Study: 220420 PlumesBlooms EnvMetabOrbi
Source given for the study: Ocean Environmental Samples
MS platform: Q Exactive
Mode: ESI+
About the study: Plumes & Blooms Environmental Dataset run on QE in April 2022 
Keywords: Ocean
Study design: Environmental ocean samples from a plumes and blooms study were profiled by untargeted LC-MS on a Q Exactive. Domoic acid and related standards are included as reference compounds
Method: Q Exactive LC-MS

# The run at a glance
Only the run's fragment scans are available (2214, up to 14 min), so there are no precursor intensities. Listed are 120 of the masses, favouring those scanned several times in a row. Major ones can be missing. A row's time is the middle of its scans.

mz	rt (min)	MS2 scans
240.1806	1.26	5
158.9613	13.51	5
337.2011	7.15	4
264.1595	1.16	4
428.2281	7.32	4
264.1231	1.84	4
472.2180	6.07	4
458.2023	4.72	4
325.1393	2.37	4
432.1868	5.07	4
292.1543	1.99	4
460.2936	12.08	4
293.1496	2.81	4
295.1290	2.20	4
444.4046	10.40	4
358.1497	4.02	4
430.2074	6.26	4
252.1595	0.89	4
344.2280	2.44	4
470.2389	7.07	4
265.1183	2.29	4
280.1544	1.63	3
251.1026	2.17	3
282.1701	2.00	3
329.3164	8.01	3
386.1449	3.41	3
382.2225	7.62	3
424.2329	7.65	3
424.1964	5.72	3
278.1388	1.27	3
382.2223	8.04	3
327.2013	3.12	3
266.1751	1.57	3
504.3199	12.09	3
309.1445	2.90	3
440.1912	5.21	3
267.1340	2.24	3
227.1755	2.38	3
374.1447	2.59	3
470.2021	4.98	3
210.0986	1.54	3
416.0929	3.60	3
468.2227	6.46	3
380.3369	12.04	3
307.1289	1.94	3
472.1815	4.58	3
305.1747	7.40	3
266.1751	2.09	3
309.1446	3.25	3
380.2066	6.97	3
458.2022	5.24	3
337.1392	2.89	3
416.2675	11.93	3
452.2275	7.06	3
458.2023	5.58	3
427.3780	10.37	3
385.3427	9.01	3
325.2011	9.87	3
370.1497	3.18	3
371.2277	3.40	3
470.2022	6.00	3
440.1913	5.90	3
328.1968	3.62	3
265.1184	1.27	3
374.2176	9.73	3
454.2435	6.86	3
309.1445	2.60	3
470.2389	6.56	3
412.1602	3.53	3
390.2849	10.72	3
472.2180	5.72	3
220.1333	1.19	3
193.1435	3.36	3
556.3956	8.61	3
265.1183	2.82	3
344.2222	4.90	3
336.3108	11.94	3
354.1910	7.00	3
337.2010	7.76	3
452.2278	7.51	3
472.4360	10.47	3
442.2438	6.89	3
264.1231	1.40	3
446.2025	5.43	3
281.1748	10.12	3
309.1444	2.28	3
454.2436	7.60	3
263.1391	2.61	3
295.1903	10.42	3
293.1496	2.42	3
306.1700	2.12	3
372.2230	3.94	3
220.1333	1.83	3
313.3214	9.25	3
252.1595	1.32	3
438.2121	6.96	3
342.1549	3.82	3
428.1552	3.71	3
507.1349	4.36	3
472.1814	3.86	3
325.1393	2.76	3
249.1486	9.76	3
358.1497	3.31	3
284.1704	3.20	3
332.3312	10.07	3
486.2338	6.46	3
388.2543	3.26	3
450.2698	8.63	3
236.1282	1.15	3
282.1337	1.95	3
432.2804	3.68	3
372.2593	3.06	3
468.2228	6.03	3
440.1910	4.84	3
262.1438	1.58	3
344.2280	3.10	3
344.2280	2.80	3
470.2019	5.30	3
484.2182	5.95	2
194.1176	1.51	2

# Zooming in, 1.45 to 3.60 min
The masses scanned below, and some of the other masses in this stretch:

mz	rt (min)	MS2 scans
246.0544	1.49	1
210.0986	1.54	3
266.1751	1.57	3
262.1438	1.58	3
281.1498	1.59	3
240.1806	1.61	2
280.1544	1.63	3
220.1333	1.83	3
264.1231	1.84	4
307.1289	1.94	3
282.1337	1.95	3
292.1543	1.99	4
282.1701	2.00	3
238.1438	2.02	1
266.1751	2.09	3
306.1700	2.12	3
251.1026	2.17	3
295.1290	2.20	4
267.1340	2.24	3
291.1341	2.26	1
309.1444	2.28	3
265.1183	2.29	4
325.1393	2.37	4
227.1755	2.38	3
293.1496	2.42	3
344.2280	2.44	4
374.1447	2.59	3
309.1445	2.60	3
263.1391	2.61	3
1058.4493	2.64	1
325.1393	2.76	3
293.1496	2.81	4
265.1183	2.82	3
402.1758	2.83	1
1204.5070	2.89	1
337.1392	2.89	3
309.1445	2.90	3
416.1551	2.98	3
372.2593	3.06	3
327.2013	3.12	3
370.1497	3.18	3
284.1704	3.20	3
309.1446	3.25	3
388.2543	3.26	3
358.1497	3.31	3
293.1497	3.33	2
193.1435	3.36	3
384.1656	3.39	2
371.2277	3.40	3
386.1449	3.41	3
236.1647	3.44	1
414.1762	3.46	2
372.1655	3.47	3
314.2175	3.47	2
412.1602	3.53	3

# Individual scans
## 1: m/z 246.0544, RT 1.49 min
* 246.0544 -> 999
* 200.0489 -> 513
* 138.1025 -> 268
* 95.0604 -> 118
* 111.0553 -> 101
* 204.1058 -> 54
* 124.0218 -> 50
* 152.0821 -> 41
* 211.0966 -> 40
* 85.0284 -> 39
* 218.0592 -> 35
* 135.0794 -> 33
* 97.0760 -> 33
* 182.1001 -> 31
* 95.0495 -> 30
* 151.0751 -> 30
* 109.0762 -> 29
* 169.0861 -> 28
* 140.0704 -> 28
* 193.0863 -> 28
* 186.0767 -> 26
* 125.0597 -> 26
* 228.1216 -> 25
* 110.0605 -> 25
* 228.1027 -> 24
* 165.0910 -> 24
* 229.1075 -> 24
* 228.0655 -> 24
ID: Tentative composition C8H12N3O4S+.
Peak assignments: 85.0284 = C4H5O2+; 95.0495 = C6H7O+; 95.0604 = C5H7N2+; 97.0760 = C5H9N2+; 109.0762 = C6H9N2+; 110.0605 = C6H8NO+; 111.0553 = C5H7N2O+; 124.0218 = C6H6NS+; 125.0597 = C7H9O2+; 138.1025 = C7H12N3+; 140.0704 = C7H10NO2+; 152.0821 = C7H10N3O+ (loss of CH2O3S); 186.0767 = C8H12NO4+ (loss of N2S); 200.0489 = C7H10N3O2S+ (loss of CH2O2); 218.0592 = C7H12N3O3S+ (loss of CO); 246.0544 = precursor

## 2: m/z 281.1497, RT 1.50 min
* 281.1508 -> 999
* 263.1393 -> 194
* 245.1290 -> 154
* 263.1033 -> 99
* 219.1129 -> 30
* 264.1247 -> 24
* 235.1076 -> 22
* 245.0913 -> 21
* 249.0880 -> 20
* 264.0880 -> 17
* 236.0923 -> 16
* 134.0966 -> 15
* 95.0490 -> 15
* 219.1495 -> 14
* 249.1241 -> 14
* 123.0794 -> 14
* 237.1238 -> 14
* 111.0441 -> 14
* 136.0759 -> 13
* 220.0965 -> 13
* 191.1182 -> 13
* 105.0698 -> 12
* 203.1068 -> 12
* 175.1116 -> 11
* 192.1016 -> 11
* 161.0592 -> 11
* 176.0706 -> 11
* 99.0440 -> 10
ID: Composition C14H21N2O4+; not identified further.
Peak assignments: 95.0490 = C6H7O+; 99.0440 = C5H7O2+; 105.0698 = C8H9+; 111.0441 = C6H7O2+; 134.0966 = C9H12N+; 136.0759 = C8H10NO+; 161.0592 = C10H9O2+; 175.1116 = C12H15O+; 176.0706 = C10H10NO2+; 191.1182 = C11H15N2O+ (loss of C3H6O3); 192.1016 = C11H14NO2+ (loss of C3H7NO2); 203.1068 = C13H15O2+ (loss of CH6N2O2); 219.1129 = C12H15N2O2+ (loss of C2H6O2); 219.1495 = C13H19N2O+ (loss of CH2O3); 220.0965 = C12H14NO3+ (loss of C2H7NO); 235.1076 = C12H15N2O3+ (loss of C2H6O); 236.0923 = C12H14NO4+ (loss of C2H7N); 237.1238 = C12H17N2O3+ (loss of C2H4O); 245.1290 = C14H17N2O2+ (loss of 2 H2O); 249.1241 = C13H17N2O3+ (loss of CH4O); 263.1393 = C14H19N2O3+ (loss of H2O); 281.1508 = precursor

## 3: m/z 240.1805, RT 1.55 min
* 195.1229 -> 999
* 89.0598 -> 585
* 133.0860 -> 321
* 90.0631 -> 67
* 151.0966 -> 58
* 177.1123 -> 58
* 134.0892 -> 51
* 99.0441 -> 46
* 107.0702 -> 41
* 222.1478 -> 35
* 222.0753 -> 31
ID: C10H26NO5+; most likely C10H22O5 as [M+NH4]+. No structure assigned. Likely class: Organooxygen compounds.
Peak assignments: 89.0598 = C4H9O2+; 99.0441 = C5H7O2+; 107.0702 = C4H11O3+; 151.0966 = C6H15O4+ (loss of C4H11NO); 177.1123 = C8H17O4+; 195.1229 = C8H19O5+ (loss of C2H7N)
Chance of each structure for C10H22O5 [M+NH4]+: 43% 3,6,9,12-Tetraoxatetradecan-1-ol, CCOCCOCCOCCOCCO; 57% none of these

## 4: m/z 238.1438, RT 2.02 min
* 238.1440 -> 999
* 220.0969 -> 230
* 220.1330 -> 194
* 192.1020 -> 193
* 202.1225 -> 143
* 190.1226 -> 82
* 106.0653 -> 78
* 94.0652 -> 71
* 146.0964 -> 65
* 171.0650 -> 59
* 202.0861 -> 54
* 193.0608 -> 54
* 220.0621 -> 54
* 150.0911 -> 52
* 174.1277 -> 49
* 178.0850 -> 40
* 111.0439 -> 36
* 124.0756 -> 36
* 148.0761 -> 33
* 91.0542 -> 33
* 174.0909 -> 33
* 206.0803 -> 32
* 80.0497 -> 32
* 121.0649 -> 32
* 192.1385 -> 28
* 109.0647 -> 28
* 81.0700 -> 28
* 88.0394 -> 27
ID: Composition C13H20NO3+; not identified further.
Peak assignments: 80.0497 = C5H6N+; 81.0700 = C6H9+; 88.0394 = C3H6NO2+; 91.0542 = C7H7+; 94.0652 = C6H8N+; 106.0653 = C7H8N+; 109.0647 = C7H9O+; 111.0439 = C6H7O2+; 121.0649 = C8H9O+; 124.0756 = C7H10NO+; 146.0964 = C10H12N+ (loss of C3H8O3); 148.0761 = C9H10NO+ (loss of C4H10O2); 150.0911 = C9H12NO+ (loss of C4H8O2); 174.0909 = C11H12NO+; 174.1277 = C12H16N+ (loss of CH2O2 + H2O); 190.1226 = C12H16NO+ (loss of CH4O2); 192.1020 = C11H14NO2+ (loss of C2H6O); 192.1385 = C12H18NO+ (loss of CH2O2); 202.1225 = C13H16NO+ (loss of 2 H2O); 220.1330 = C13H18NO2+ (loss of H2O); 238.1440 = precursor

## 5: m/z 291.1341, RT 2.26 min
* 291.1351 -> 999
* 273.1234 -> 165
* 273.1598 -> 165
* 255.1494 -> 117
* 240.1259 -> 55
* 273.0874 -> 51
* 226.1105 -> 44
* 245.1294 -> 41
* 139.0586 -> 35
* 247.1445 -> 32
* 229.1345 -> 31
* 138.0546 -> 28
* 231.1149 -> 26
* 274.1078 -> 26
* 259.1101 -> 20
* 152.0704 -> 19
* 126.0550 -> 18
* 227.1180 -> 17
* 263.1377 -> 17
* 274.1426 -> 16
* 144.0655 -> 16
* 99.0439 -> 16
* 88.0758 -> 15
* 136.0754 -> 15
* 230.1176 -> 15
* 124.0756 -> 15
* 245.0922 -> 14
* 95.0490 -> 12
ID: Tentative composition C15H19N2O4+.

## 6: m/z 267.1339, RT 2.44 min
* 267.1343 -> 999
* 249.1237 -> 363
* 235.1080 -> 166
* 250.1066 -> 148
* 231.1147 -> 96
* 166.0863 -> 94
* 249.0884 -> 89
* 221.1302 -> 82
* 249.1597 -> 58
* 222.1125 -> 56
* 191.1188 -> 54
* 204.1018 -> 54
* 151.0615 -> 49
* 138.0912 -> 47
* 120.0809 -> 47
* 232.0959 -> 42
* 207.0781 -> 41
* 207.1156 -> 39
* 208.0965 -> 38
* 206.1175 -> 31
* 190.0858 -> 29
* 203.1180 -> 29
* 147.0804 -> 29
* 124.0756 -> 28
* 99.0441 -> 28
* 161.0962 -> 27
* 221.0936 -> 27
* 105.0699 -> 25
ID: C13H19N2O4+; most likely C13H18N2O4 as [M+H]+. No structure assigned.
Peak assignments: 99.0441 = C5H7O2+; 105.0699 = C8H9+; 120.0809 = C8H10N+; 124.0756 = C7H10NO+; 138.0912 = C8H12NO+; 147.0804 = C10H11O+; 161.0962 = C11H13O+; 166.0863 = C9H12NO2+; 190.0858 = C11H12NO2+ (loss of C2H7NO2); 191.1188 = C11H15N2O+ (loss of C2H4O3); 203.1180 = C12H15N2O+ (loss of CH2O2 + H2O); 204.1018 = C12H14NO2+ (loss of CH5NO2); 206.1175 = C12H16NO2+ (loss of CH3NO2); 208.0965 = C11H14NO3+ (loss of C2H5NO); 222.1125 = C12H16NO3+ (loss of CH3NO); 235.1080 = C12H15N2O3+ (loss of CH4O); 249.1237 = C13H17N2O3+ (loss of H2O); 250.1066 = C13H16NO4+ (loss of NH3); 267.1343 = precursor

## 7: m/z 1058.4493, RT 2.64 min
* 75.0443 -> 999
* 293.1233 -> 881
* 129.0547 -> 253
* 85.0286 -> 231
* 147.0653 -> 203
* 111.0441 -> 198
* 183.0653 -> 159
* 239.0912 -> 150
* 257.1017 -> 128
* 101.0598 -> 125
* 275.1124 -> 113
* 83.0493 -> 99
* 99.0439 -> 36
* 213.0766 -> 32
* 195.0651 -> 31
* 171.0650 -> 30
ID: Low-mass fragments fit 147.0653 C6H11O4+, 129.0547 C6H9O3+, 111.0441 C6H7O2+, 101.0598 C5H9O2+, 85.0286 C4H5O2+, 83.0493 C5H7O+, 75.0443 C3H7O2+.

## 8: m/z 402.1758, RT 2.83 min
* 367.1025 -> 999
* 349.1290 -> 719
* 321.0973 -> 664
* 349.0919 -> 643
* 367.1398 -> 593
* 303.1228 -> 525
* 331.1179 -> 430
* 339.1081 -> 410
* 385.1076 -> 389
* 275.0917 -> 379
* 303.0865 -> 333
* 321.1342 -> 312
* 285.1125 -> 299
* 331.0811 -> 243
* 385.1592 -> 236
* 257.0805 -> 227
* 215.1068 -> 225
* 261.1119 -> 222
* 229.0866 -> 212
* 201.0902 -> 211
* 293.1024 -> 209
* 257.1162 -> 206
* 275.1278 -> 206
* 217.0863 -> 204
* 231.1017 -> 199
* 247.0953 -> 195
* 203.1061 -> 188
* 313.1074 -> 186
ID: C18H28NO9+; most likely C18H24O9 as [M+NH4]+. No structure assigned.
Peak assignments: 201.0902 = C13H13O2+; 203.1061 = C13H15O2+; 215.1068 = C14H15O2+; 217.0863 = C13H13O3+; 257.0805 = C15H13O4+; 261.1119 = C15H17O4+; 275.0917 = C15H15O5+; 275.1278 = C16H19O4+; 285.1125 = C17H17O4+; 293.1024 = C15H17O6+; 303.0865 = C16H15O6+; 303.1228 = C17H19O5+; 313.1074 = C18H17O5+; 321.0973 = C16H17O7+; 321.1342 = C17H21O6+; 331.1179 = C18H19O6+; 339.1081 = C16H19O8+; 349.1290 = C18H21O7+ (loss of 2 H2O + NH3); 367.1398 = C18H23O8+ (loss of H2O + NH3)

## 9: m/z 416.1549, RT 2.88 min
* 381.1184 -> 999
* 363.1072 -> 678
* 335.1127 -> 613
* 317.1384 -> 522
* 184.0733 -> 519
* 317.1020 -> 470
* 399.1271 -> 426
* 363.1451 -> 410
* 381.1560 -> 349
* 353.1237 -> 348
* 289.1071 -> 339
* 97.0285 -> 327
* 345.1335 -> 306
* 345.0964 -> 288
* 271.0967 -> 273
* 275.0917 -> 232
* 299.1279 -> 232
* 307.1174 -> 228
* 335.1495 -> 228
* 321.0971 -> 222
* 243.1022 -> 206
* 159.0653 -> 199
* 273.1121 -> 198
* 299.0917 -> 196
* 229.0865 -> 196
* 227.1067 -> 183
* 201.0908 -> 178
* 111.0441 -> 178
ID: Neutral losses: H2O + NH3 to 381.1184. Formula candidates: C18H26NO10+ 0.77. If right, neutral C18H22O10, [M+NH4]+. Under C18H26NO10+: fragment formulas: 381.1184 C18H21O9+, 363.1072 C18H19O8+, 353.1237 C17H21O8+, 345.0964 C18H17O7+, 335.1127 C17H19O7+, 321.0971 C16H17O7+, 317.1020 C17H17O6+, 307.1174 C16H19O6+, 299.0917 C17H15O5+, 289.1071 C16H17O5+, 275.0917 C15H15O5+, 273.1121 C16H17O4+, 271.0967 C16H15O4+, 243.1022 C15H15O3+, 227.1067 C15H15O2+, 201.0908 C13H13O2+, 159.0653 C7H11O4+, 111.0441 C6H7O2+, 97.0285 C5H5O2+.

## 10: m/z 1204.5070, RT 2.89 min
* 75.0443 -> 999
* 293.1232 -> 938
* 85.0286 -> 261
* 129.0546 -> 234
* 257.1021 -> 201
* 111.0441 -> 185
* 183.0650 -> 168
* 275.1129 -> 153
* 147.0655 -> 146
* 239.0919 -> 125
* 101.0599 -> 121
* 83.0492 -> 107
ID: Low-mass fragments fit 147.0655 C6H11O4+, 129.0546 C6H9O3+, 111.0441 C6H7O2+, 101.0599 C5H9O2+, 85.0286 C4H5O2+, 83.0492 C5H7O+, 75.0443 C3H7O2+.

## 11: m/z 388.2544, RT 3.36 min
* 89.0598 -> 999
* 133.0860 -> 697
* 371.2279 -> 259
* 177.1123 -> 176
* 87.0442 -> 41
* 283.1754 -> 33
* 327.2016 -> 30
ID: Best structure, with high confidence: Octaethylene glycol, OCCOCCOCCOCCOCCOCCOCCOCCO (C16H34O9, [M+NH4]+). Likely class: Organooxygen compounds.
Peak assignments: 87.0442 = C4H7O2+; 89.0598 = C4H9O2+; 133.0860 = C6H13O3+; 177.1123 = C8H17O4+; 371.2279 = C16H35O9+ (loss of NH3)
Chance of each structure for C16H34O9 [M+NH4]+: 91% Octaethylene glycol, OCCOCCOCCOCCOCCOCCOCCOCCO; 9% none of these

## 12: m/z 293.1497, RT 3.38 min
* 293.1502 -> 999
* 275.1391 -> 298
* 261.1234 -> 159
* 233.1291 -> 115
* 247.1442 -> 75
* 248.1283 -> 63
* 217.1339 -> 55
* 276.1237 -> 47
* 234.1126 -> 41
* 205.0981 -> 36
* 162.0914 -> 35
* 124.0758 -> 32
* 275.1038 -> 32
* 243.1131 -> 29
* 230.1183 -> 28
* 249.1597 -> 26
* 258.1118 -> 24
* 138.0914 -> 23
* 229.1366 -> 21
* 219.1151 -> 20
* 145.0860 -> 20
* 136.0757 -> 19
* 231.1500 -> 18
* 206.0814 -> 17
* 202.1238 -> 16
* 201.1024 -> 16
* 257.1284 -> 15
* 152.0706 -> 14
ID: C15H21N2O4+; most likely C15H20N2O4 as [M+H]+. No structure assigned.
Peak assignments: 124.0758 = C7H10NO+; 136.0757 = C8H10NO+; 138.0914 = C8H12NO+; 145.0860 = C7H13O3+; 152.0706 = C8H10NO2+; 162.0914 = C10H12NO+; 201.1024 = C12H13N2O+ (loss of C3H8O3); 205.0981 = C11H13N2O2+ (loss of C4H8O2); 206.0814 = C11H12NO3+ (loss of C4H9NO); 217.1339 = C13H17N2O+ (loss of C2H4O3); 230.1183 = C14H16NO2+ (loss of CH5NO2); 231.1500 = C14H19N2O+ (loss of CH2O3); 233.1291 = C13H17N2O2+ (loss of C2H4O2); 234.1126 = C13H16NO3+ (loss of C2H5NO); 243.1131 = C14H15N2O2+; 247.1442 = C14H19N2O2+ (loss of CH2O2); 248.1283 = C14H18NO3+ (loss of CH3NO); 249.1597 = C14H21N2O2+ (loss of CO2); 257.1284 = C15H17N2O2+ (loss of 2 H2O); 258.1118 = C15H16NO3+ (loss of H2O + NH3); 261.1234 = C14H17N2O3+ (loss of CH4O); 275.1391 = C15H19N2O3+ (loss of H2O); 276.1237 = C15H18NO4+ (loss of NH3); 293.1502 = precursor
Chance of each structure for C15H20N2O4 [M+H]+: 6% Bripiodionen, CC(C)C1OC(=C2C(=O)C(CC(N)=O)N=C2O)C=CC1C; 5% Epiderstatin, CC1CC(C)C(O)=NC1=CC(=O)CC1CC(=O)N=C(O)C1; 89% none of these

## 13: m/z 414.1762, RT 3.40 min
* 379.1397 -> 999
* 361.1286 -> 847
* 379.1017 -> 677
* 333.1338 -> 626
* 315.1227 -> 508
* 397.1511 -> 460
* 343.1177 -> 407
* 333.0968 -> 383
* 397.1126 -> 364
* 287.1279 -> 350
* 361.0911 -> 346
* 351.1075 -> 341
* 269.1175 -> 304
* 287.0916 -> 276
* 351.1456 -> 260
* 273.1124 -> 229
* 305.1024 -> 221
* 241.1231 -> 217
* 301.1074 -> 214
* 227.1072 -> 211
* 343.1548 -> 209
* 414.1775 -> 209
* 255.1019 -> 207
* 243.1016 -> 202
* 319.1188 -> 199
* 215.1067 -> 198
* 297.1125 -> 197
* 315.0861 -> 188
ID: C19H28NO9+; most likely C19H24O9 as [M+NH4]+. No structure assigned.
Peak assignments: 215.1067 = C14H15O2+; 227.1072 = C15H15O2+; 241.1231 = C16H17O2+; 255.1019 = C16H15O3+; 269.1175 = C17H17O3+; 273.1124 = C16H17O4+; 287.0916 = C16H15O5+; 287.1279 = C17H19O4+; 297.1125 = C18H17O4+; 301.1074 = C17H17O5+; 305.1024 = C16H17O6+; 315.0861 = C17H15O6+; 315.1227 = C18H19O5+; 333.0968 = C17H17O7+; 333.1338 = C18H21O6+; 343.1177 = C19H19O6+; 351.1075 = C17H19O8+; 361.1286 = C19H21O7+ (loss of 2 H2O + NH3); 379.1397 = C19H23O8+ (loss of H2O + NH3); 414.1775 = precursor

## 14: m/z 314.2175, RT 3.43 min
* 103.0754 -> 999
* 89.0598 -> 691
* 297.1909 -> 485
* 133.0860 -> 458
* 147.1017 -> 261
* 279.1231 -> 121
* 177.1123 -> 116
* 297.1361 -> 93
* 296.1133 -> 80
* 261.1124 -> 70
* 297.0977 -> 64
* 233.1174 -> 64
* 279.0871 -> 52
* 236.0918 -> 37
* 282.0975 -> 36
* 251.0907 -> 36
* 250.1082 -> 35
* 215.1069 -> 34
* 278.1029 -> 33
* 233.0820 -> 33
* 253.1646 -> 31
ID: C13H32NO7+; most likely C13H28O7 as [M+NH4]+. No structure assigned.
Peak assignments: 89.0598 = C4H9O2+; 103.0754 = C5H11O2+; 133.0860 = C6H13O3+; 147.1017 = C7H15O3+; 297.1909 = C13H29O7+ (loss of NH3)
Chance of each structure for C13H28O7 [M+NH4]+: 46% hexaethylene glycol monomethyl ether, COCCOCCOCCOCCOCCOCCO; 54% none of these

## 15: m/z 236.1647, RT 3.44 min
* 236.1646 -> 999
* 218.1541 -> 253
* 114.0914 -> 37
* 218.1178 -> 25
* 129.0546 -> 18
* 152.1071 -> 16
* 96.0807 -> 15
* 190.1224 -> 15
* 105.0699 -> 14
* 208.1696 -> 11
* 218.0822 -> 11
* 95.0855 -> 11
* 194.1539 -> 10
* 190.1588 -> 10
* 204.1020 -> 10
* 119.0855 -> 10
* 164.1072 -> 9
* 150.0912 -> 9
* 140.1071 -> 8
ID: Composition C14H22NO2+; not identified further.
Peak assignments: 95.0855 = C7H11+; 96.0807 = C6H10N+; 105.0699 = C8H9+; 114.0914 = C6H12NO+; 152.1071 = C9H14NO+ (loss of C5H8O); 190.1224 = C12H16NO+ (loss of C2H6O); 194.1539 = C12H20NO+ (loss of C2H2O); 208.1696 = C13H22NO+ (loss of CO); 218.1541 = C14H20NO+ (loss of H2O); 236.1646 = precursor

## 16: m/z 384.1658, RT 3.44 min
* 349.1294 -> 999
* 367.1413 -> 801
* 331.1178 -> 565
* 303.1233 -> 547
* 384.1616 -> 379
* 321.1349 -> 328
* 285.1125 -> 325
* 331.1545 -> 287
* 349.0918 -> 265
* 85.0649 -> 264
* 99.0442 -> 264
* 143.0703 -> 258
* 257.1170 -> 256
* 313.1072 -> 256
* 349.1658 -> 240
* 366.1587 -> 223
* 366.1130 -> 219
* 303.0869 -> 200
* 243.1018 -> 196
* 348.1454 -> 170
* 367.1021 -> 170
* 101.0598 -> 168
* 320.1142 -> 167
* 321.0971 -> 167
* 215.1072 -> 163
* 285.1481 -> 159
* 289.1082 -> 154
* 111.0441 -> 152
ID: C18H26NO8+; most likely C18H22O8 as [M+NH4]+. No structure assigned.
Peak assignments: 85.0649 = C5H9O+; 99.0442 = C5H7O2+; 101.0598 = C5H9O2+; 111.0441 = C6H7O2+; 143.0703 = C7H11O3+; 215.1072 = C14H15O2+; 243.1018 = C15H15O3+; 257.1170 = C16H17O3+; 285.1125 = C17H17O4+; 289.1082 = C16H17O5+; 303.0869 = C16H15O6+; 303.1233 = C17H19O5+; 313.1072 = C18H17O5+; 321.0971 = C16H17O7+; 331.1178 = C18H19O6+ (loss of 2 H2O + NH3); 348.1454 = C18H22NO6+ (loss of 2 H2O); 349.1294 = C18H21O7+ (loss of H2O + NH3); 384.1616 = precursor

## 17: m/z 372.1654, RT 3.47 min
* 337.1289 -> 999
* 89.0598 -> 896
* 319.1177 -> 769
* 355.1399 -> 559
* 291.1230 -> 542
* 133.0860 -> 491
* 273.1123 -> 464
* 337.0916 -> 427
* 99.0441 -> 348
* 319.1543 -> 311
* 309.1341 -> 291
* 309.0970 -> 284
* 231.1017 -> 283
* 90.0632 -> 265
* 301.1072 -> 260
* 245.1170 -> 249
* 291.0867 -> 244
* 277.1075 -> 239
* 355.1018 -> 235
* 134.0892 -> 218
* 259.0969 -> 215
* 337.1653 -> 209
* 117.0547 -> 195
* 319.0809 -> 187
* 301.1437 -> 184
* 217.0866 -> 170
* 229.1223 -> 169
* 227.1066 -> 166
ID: C17H26NO8+; most likely C17H22O8 as [M+NH4]+. No structure assigned.
Peak assignments: 89.0598 = C4H9O2+; 99.0441 = C5H7O2+; 117.0547 = C5H9O3+; 133.0860 = C6H13O3+; 227.1066 = C15H15O2+; 229.1223 = C15H17O2+; 231.1017 = C14H15O3+; 245.1170 = C15H17O3+; 259.0969 = C15H15O4+; 273.1123 = C16H17O4+; 277.1075 = C15H17O5+; 291.0867 = C15H15O6+; 291.1230 = C16H19O5+; 301.1072 = C17H17O5+; 309.0970 = C15H17O7+; 309.1341 = C16H21O6+ (loss of CH5NO2); 319.1177 = C17H19O6+ (loss of 2 H2O + NH3); 337.1289 = C17H21O7+ (loss of H2O + NH3); 355.1399 = C17H23O8+ (loss of NH3)

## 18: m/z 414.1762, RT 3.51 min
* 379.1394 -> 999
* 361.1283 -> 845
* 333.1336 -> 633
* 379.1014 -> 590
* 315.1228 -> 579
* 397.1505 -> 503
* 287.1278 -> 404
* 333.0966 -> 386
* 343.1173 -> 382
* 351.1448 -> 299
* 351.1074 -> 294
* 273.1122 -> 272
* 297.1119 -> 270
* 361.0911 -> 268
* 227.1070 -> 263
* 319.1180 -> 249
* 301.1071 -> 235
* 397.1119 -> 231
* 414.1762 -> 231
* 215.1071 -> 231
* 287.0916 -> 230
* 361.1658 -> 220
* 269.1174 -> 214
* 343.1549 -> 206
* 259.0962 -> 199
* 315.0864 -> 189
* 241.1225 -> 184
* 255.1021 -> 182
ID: C19H28NO9+; most likely C19H24O9 as [M+NH4]+. No structure assigned.
Peak assignments: 215.1071 = C14H15O2+; 227.1070 = C15H15O2+; 241.1225 = C16H17O2+; 255.1021 = C16H15O3+; 269.1174 = C17H17O3+; 273.1122 = C16H17O4+; 287.0916 = C16H15O5+; 287.1278 = C17H19O4+; 297.1119 = C18H17O4+; 301.1071 = C17H17O5+; 315.0864 = C17H15O6+; 315.1228 = C18H19O5+; 319.1180 = C17H19O6+; 333.0966 = C17H17O7+; 333.1336 = C18H21O6+; 343.1173 = C19H19O6+; 351.1074 = C17H19O8+; 351.1448 = C18H23O7+ (loss of CH5NO2); 361.1283 = C19H21O7+ (loss of 2 H2O + NH3); 379.1394 = C19H23O8+ (loss of H2O + NH3); 397.1505 = C19H25O9+ (loss of NH3); 414.1762 = precursor

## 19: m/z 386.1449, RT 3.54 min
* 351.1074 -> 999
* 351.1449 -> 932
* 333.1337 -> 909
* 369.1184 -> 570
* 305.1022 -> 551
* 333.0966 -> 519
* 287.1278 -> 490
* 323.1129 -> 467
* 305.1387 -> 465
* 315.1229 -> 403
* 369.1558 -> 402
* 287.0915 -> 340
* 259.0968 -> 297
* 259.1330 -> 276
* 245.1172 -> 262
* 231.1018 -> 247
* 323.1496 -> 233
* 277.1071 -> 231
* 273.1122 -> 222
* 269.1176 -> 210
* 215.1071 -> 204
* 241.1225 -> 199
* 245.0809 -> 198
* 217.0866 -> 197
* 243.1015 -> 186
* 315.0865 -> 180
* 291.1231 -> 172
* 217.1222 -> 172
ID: C17H24NO9+; most likely C17H20O9 as [M+NH4]+. No structure assigned.
Peak assignments: 215.1071 = C14H15O2+; 217.0866 = C13H13O3+; 217.1222 = C14H17O2+; 231.1018 = C14H15O3+; 241.1225 = C16H17O2+; 243.1015 = C15H15O3+; 245.0809 = C14H13O4+; 245.1172 = C15H17O3+; 259.0968 = C15H15O4+; 259.1330 = C16H19O3+; 273.1122 = C16H17O4+; 277.1071 = C15H17O5+; 287.0915 = C16H15O5+; 291.1231 = C16H19O5+ (loss of CH5NO4); 305.1022 = C16H17O6+; 315.0865 = C17H15O6+; 323.1129 = C16H19O7+ (loss of CH5NO2); 333.0966 = C17H17O7+ (loss of 2 H2O + NH3); 351.1074 = C17H19O8+ (loss of H2O + NH3); 369.1184 = C17H21O9+ (loss of NH3)

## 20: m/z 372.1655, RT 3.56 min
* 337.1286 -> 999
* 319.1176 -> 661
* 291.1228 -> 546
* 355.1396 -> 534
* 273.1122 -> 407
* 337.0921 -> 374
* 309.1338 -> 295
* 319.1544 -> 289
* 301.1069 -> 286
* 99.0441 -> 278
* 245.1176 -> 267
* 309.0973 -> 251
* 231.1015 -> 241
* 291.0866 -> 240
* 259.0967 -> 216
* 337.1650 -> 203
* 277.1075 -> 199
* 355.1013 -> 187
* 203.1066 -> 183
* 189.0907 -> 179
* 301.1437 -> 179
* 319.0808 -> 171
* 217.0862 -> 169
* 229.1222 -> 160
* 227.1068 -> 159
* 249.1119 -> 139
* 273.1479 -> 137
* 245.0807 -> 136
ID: C17H26NO8+; most likely C17H22O8 as [M+NH4]+. No structure assigned.
Peak assignments: 99.0441 = C5H7O2+; 189.0907 = C12H13O2+; 203.1066 = C13H15O2+; 227.1068 = C15H15O2+; 229.1222 = C15H17O2+; 231.1015 = C14H15O3+; 245.0807 = C14H13O4+; 245.1176 = C15H17O3+; 249.1119 = C14H17O4+; 259.0967 = C15H15O4+; 273.1122 = C16H17O4+; 277.1075 = C15H17O5+; 291.0866 = C15H15O6+; 291.1228 = C16H19O5+; 301.1069 = C17H17O5+; 309.0973 = C15H17O7+; 309.1338 = C16H21O6+ (loss of CH5NO2); 319.1176 = C17H19O6+ (loss of 2 H2O + NH3); 337.1286 = C17H21O7+ (loss of H2O + NH3); 355.1396 = C17H23O8+ (loss of NH3)

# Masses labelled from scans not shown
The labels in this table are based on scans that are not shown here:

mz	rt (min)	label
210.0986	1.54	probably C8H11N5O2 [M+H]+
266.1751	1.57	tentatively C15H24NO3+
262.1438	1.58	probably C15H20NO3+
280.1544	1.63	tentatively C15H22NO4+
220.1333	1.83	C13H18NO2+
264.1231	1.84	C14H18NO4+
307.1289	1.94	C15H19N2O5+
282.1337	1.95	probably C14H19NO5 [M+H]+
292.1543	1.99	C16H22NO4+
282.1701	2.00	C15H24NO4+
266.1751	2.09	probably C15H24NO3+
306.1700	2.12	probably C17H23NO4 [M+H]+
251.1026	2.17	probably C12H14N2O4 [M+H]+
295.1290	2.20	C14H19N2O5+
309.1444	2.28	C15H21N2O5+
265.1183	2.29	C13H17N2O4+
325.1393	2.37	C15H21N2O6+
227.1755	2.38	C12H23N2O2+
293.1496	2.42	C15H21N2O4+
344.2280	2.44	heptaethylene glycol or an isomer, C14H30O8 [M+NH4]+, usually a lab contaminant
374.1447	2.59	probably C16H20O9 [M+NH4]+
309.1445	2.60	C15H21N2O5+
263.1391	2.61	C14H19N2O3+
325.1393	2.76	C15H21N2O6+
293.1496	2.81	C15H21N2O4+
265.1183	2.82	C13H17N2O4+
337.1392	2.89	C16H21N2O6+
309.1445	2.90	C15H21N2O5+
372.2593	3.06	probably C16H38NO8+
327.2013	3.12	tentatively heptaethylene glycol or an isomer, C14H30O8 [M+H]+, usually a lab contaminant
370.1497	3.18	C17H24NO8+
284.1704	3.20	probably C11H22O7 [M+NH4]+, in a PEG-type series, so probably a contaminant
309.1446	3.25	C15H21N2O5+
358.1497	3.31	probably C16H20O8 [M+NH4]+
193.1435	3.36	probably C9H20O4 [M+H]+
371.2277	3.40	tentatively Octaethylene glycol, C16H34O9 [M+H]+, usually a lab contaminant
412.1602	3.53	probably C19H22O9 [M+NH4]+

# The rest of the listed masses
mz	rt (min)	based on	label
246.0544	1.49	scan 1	tentatively C8H12N3O4S+
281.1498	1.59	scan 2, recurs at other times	C14H21N2O4+ (perhaps background, or a peak's tail)
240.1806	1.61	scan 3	probably C10H22O5 [M+NH4]+
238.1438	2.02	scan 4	C13H20NO3+
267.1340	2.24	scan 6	probably C13H18N2O4 [M+H]+
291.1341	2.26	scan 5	tentatively C15H19N2O4+
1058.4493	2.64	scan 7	no label
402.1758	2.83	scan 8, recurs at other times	probably C18H24O9 [M+NH4]+ (perhaps background, or a peak's tail)
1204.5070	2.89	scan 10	no label
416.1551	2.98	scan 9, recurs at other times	no label (perhaps background, or a peak's tail)
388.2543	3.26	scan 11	Octaethylene glycol, C16H34O9 [M+NH4]+, usually a lab contaminant
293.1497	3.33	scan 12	probably C15H20N2O4 [M+H]+
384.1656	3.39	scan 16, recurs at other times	probably C18H22O8 [M+NH4]+ (perhaps background, or a peak's tail)
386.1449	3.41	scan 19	probably C17H20O9 [M+NH4]+
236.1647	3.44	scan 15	C14H22NO2+
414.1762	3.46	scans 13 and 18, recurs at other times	probably C19H24O9 [M+NH4]+ (perhaps background, or a peak's tail)
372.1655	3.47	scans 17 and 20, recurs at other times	probably C17H22O8 [M+NH4]+ (perhaps background, or a peak's tail)
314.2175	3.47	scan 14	probably C13H28O7 [M+NH4]+, in a PEG-type series, so probably a contaminant